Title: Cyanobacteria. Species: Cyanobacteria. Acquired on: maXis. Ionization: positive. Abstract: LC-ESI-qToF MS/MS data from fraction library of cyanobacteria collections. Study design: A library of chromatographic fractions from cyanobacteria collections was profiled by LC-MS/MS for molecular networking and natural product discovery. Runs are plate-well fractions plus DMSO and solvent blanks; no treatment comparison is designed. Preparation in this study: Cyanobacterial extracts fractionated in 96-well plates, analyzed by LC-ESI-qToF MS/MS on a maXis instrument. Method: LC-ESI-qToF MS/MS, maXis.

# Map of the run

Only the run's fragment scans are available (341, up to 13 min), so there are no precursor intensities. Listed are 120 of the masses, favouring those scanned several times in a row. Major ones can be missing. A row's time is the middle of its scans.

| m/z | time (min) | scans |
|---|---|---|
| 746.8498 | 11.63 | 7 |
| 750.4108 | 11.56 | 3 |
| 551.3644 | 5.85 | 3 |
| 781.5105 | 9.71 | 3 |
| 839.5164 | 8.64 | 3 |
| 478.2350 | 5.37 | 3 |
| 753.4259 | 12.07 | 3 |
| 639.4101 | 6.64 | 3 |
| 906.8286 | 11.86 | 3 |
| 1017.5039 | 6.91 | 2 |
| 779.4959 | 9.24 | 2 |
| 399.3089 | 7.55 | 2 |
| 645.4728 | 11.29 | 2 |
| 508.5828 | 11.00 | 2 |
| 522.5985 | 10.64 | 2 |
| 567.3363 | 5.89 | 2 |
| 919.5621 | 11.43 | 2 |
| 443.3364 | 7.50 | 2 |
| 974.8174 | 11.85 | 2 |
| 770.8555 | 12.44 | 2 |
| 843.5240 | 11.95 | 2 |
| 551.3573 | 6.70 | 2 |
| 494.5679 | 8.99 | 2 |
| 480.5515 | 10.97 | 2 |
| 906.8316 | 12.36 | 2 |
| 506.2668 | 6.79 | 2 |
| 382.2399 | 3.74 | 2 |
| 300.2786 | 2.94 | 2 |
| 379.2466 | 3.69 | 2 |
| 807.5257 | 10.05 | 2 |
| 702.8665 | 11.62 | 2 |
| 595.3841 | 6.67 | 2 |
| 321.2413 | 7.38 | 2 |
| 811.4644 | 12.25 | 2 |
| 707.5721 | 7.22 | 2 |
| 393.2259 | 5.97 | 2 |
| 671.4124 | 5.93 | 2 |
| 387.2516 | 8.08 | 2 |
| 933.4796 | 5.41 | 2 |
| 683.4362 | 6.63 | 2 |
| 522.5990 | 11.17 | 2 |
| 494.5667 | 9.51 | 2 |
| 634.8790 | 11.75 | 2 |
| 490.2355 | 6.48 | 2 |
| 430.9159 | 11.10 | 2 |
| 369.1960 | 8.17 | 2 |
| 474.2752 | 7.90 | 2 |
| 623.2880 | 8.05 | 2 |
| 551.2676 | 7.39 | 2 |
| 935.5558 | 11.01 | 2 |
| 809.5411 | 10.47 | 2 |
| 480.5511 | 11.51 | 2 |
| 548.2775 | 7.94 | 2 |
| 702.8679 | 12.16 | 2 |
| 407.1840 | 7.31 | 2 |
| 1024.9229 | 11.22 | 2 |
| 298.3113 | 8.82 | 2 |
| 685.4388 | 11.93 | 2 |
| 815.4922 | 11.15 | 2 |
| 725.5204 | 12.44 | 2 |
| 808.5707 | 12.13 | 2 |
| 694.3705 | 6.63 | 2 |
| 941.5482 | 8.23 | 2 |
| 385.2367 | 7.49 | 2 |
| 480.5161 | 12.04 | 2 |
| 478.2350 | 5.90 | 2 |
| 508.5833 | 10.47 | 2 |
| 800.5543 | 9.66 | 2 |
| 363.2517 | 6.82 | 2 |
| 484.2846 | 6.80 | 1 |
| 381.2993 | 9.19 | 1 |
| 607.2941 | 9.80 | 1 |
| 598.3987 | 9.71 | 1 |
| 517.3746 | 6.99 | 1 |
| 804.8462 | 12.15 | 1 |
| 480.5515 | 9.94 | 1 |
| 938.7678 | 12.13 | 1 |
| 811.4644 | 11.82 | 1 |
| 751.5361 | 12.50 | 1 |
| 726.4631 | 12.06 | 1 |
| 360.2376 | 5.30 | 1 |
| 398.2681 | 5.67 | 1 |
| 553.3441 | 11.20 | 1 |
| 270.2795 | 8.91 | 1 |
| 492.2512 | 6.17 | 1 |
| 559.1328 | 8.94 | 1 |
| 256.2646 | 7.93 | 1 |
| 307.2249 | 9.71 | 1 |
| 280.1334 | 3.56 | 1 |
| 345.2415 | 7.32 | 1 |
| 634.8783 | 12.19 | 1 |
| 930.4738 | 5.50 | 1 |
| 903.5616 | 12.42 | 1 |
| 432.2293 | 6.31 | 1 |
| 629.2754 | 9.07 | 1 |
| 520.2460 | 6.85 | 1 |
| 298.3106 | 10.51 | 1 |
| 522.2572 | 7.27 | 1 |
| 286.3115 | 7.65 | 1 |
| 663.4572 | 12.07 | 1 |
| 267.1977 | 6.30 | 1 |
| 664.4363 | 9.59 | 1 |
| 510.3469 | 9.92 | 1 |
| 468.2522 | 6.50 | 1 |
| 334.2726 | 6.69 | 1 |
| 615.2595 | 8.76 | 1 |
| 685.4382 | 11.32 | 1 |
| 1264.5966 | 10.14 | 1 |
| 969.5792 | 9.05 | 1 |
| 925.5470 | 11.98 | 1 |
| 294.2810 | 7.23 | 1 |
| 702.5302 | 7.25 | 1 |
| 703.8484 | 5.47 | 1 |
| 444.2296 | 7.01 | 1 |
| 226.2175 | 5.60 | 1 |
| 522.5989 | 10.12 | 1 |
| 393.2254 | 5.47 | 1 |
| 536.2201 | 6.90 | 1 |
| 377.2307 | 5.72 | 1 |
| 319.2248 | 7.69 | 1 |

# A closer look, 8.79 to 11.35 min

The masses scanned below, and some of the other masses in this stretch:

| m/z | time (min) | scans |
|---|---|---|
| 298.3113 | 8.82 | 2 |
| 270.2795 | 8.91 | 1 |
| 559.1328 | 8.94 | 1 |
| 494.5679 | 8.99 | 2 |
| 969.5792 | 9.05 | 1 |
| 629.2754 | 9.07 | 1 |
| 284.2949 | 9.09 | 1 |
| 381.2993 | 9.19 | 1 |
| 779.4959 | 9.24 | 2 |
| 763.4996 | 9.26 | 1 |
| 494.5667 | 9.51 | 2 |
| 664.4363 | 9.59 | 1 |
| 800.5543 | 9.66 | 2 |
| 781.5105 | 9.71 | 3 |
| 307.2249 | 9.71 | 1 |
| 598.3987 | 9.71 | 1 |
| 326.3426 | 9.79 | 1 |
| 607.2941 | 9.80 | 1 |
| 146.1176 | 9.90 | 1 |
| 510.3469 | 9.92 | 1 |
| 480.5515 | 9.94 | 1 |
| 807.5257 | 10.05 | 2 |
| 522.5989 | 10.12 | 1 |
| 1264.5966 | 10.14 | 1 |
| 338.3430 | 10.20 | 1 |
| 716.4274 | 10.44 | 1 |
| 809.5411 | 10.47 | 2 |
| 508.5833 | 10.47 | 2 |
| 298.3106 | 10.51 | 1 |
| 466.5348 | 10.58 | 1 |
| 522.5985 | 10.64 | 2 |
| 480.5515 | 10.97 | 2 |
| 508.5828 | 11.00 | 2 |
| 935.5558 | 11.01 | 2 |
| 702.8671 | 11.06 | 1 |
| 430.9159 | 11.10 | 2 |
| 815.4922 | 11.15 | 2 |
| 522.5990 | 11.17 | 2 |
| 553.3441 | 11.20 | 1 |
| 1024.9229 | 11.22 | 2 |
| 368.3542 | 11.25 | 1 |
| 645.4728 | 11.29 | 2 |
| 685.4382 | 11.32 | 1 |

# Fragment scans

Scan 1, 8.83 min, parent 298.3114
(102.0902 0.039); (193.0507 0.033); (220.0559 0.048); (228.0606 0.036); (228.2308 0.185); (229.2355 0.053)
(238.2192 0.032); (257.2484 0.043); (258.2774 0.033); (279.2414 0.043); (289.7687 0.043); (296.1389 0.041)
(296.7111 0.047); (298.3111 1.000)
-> Ion formula C19H40NO+; adduct and structure open.

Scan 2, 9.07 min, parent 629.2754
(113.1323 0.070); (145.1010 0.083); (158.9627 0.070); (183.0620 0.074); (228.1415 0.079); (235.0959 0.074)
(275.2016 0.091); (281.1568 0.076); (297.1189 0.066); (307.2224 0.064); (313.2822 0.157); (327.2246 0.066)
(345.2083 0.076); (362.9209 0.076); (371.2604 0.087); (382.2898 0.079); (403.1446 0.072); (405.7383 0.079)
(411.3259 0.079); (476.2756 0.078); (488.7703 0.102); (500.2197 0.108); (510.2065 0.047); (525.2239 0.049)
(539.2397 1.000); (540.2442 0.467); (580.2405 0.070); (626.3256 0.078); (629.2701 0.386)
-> Best ion formula, uncertain: C36H38N4NaO5+. This scan alone may not settle the call.
Annotated peaks:
  629.2701: C36H38N4NaO5+ (precursor)
  275.2016: C18H27O2+
  145.1010: C11H13+
  113.1323: C8H17+

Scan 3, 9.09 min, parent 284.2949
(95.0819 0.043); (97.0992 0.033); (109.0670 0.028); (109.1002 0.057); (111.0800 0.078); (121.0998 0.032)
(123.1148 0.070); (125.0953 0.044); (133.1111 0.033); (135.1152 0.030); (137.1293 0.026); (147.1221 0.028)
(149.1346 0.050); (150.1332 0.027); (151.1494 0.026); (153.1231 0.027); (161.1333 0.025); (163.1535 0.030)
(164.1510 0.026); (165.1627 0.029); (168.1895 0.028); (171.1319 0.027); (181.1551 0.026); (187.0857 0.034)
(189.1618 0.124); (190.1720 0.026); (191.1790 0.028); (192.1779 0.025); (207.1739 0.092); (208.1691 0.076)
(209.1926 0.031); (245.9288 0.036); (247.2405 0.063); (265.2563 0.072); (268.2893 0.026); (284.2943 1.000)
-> Best ion formula, uncertain: C18H38NO+.

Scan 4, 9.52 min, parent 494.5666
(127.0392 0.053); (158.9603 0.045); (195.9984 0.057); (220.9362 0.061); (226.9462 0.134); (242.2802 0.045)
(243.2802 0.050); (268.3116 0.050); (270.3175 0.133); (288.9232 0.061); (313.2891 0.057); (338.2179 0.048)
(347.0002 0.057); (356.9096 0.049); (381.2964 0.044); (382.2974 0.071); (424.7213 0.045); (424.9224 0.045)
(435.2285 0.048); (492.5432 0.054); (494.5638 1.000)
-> Best ion formula, uncertain: C34H72N+. This scan alone may not settle the call.

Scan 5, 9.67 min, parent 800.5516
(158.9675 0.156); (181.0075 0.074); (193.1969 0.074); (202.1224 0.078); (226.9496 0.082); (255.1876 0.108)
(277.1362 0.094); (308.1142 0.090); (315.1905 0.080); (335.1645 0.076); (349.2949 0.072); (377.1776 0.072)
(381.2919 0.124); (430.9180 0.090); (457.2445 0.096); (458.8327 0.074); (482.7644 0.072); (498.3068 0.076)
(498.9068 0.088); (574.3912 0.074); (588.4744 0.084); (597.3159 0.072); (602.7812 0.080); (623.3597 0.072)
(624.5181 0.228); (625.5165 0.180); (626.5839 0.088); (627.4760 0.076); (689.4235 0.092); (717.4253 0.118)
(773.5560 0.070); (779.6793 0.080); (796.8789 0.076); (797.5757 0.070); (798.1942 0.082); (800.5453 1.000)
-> Best ion formula, uncertain: C43H78NO12+. This ion alone may not settle the call.

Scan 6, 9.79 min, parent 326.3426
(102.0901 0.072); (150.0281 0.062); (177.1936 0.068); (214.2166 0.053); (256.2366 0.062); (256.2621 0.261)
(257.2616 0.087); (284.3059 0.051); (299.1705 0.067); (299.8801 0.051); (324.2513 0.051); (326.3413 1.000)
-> Tentatively amylamine-C16:0, CCCCCCCCCCCCCCCC(=O)NCCCCC or a related isomer (C21H43NO, [M+H]+).

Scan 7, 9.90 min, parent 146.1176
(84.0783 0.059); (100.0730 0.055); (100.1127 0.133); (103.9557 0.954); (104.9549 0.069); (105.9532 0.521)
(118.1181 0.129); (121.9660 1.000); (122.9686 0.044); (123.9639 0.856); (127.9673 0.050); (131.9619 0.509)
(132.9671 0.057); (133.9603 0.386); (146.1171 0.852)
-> Reads as inorganic or metal-containing ion.

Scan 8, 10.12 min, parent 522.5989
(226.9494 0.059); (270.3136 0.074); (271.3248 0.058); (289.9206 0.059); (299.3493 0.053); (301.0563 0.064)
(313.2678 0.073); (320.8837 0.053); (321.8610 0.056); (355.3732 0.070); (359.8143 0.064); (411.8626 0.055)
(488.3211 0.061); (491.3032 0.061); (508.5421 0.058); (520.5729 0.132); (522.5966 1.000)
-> Best ion formula, uncertain: C36H76N+. This scan alone may not settle the call.

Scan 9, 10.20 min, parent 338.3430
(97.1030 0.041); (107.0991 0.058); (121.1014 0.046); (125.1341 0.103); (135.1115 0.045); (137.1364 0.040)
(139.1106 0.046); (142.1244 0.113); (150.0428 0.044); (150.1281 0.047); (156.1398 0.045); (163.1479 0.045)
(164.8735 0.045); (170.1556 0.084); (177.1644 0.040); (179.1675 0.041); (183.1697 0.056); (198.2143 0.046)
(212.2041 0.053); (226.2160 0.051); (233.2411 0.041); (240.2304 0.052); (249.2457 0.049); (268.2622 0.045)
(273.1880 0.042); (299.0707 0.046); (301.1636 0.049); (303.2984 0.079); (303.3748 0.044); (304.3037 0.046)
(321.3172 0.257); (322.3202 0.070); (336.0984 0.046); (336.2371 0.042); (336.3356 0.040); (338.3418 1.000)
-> A weak lead: FA 22:1 amide, C22H43NO, [M+H]+.
Annotated peaks:
  321.3172: C22H41O+ loss of NH3
  268.2622: C17H34NO+ loss of C5H10
  240.2304: C15H30NO+ loss of C7H14
  226.2160: C14H28NO+
  177.1644: C13H21+
  170.1556: C10H20NO+
  163.1479: C12H19+
  156.1398: C9H18NO+
  150.1281: C10H16N+
  142.1244: C8H16NO+
  139.1106: C9H15O+
  125.1341: C9H17+
  121.1014: C9H13+
  97.1030: C7H13+

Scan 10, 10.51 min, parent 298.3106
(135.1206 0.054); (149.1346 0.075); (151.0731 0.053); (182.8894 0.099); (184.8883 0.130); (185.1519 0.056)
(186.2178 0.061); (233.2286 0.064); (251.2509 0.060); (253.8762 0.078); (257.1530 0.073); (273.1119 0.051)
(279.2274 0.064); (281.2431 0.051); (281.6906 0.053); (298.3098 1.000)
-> Best ion formula, uncertain: C19H40NO+. This scan alone may not settle the call.

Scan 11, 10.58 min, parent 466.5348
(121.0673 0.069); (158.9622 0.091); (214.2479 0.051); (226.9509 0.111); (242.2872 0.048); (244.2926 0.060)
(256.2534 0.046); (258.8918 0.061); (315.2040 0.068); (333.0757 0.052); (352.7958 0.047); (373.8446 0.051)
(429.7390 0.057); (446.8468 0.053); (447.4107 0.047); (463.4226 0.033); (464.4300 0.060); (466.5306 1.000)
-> Best ion formula, uncertain: C32H68N+. This scan alone may not settle the call.

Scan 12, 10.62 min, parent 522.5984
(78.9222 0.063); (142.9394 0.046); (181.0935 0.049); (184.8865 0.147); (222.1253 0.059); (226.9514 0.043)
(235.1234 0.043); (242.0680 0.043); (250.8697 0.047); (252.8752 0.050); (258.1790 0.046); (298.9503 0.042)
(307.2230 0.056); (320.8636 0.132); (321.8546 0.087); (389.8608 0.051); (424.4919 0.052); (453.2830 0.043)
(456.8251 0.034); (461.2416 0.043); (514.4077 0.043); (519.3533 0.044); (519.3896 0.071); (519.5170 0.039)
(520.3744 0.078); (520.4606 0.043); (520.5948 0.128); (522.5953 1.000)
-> Best ion formula, uncertain: C36H76N+.

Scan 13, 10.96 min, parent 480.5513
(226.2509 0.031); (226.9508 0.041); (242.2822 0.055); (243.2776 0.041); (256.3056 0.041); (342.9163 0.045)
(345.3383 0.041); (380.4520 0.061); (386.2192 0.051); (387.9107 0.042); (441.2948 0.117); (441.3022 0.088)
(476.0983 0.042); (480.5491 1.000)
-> Best ion formula, uncertain: C33H70N+. This scan alone may not settle the call.

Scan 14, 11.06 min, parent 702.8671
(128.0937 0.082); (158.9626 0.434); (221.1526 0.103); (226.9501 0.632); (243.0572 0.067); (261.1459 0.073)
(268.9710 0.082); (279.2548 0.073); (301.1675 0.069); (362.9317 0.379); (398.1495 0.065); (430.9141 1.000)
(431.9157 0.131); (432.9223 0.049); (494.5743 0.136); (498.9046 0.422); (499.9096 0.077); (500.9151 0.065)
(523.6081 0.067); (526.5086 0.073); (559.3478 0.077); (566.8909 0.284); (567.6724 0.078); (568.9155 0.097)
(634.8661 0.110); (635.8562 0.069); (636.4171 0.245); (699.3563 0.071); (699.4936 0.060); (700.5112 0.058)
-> Reads as salt cluster ion.

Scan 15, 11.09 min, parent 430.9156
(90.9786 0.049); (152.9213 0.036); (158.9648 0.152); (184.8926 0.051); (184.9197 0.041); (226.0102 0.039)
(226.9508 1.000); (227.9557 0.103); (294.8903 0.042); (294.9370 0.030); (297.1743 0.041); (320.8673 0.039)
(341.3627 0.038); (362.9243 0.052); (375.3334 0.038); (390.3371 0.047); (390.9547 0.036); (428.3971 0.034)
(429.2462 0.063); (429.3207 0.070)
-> Reads as salt cluster ion.

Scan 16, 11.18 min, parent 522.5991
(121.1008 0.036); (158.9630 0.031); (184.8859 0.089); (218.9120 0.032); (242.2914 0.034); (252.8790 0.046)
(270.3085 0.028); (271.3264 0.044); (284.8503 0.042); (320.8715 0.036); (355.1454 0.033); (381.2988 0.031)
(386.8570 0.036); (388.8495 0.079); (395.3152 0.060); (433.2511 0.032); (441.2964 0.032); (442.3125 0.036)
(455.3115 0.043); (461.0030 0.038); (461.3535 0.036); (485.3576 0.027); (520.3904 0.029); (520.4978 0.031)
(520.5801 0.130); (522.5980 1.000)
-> Best ion formula, uncertain: C36H76N+. This scan alone may not settle the call.

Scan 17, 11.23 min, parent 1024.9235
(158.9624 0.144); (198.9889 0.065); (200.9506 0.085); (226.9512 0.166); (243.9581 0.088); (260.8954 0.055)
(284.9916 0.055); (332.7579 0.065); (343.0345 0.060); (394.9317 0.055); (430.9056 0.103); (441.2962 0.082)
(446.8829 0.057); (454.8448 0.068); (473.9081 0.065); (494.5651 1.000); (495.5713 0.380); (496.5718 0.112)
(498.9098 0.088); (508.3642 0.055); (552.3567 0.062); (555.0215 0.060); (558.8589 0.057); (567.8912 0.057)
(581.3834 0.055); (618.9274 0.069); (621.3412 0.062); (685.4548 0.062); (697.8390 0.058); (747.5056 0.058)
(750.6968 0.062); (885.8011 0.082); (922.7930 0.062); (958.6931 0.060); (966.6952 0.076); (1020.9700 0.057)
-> Best ion formula, uncertain: C66H122NO6+. This scan alone may not settle the call.
Annotated peaks:
  750.6968: C47H92NO5+
  508.3642: C29H50NO6+
  494.5651: C34H72N+
  441.2962: C28H41O4+

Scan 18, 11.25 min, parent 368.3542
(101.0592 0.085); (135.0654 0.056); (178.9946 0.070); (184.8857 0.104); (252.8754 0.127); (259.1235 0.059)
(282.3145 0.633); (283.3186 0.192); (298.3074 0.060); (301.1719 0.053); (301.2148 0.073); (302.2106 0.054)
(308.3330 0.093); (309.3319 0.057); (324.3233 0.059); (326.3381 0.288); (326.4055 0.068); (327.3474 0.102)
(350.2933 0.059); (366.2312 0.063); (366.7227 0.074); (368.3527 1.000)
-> Best ion formula, uncertain: C23H46NO2+. This scan alone may not settle the call.
Annotated peaks:
  368.3527: C23H46NO2+ (precursor)
  326.3381: C21H44NO+ loss of C2H2O
  324.3233: C21H42NO+ loss of C2H4O
  308.3330: C21H42N+ loss of C2H4O2
  298.3074: C19H40NO+ loss of C4H6O
  282.3145: C19H40N+ loss of C4H6O2
  101.0592: C5H9O2+

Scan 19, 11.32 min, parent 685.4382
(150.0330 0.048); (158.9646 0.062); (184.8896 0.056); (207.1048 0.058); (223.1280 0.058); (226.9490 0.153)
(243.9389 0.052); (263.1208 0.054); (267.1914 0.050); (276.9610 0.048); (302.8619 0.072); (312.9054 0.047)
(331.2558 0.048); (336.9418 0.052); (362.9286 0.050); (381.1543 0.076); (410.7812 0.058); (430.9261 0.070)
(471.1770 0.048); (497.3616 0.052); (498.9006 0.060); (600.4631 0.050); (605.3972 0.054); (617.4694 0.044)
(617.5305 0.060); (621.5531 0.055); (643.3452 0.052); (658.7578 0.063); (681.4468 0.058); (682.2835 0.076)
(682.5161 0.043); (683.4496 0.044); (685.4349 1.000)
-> Best ion formula, uncertain: C42H63NaO4P+. This ion alone may not settle the call.

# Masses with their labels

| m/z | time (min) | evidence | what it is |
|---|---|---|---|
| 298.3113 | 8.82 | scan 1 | probably C19H40NO+ |
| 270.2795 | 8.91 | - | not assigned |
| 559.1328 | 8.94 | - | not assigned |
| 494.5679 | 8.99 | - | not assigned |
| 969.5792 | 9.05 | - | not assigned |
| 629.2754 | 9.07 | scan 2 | tentatively C36H38N4NaO5+ |
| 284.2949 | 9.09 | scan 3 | tentatively C18H38NO+ |
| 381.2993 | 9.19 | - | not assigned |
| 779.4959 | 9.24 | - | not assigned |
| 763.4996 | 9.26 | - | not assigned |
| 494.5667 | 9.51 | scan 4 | tentatively C34H72N+ |
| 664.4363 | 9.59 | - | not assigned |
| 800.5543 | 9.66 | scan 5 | tentatively C43H78NO12+ |
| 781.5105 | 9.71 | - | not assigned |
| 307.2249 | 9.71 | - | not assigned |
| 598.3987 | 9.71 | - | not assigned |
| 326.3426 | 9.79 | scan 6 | tentatively amylamine-C16:0 or an isomer, C21H43NO [M+H]+, usually a lab contaminant |
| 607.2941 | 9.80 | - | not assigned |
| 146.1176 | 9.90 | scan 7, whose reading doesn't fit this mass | not assigned |
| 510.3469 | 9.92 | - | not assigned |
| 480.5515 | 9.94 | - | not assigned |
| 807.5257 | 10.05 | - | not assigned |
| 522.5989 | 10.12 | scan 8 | tentatively C36H76N+ |
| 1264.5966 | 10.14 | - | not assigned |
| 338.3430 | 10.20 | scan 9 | tentatively FA 22:1 amide, C22H43NO [M+H]+, usually a lab contaminant |
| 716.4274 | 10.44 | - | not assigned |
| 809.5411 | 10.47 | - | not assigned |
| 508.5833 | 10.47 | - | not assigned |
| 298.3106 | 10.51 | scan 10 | tentatively C19H40NO+ |
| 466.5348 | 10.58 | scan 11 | tentatively C32H68N+ |
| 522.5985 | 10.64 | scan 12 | tentatively C36H76N+ |
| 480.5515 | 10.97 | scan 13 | tentatively C33H70N+ |
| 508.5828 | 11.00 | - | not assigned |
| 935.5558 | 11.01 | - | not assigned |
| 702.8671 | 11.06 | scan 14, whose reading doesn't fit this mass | not assigned |
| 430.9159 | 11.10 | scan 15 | probably a salt cluster ion |
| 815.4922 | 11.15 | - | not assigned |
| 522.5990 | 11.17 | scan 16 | tentatively C36H76N+ |
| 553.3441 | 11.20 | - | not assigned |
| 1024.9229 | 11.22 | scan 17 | tentatively C66H122NO6+ |
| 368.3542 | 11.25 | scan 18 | tentatively C23H46NO2+ |
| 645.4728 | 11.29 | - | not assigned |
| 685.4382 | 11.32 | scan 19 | tentatively C42H63NaO4P+ |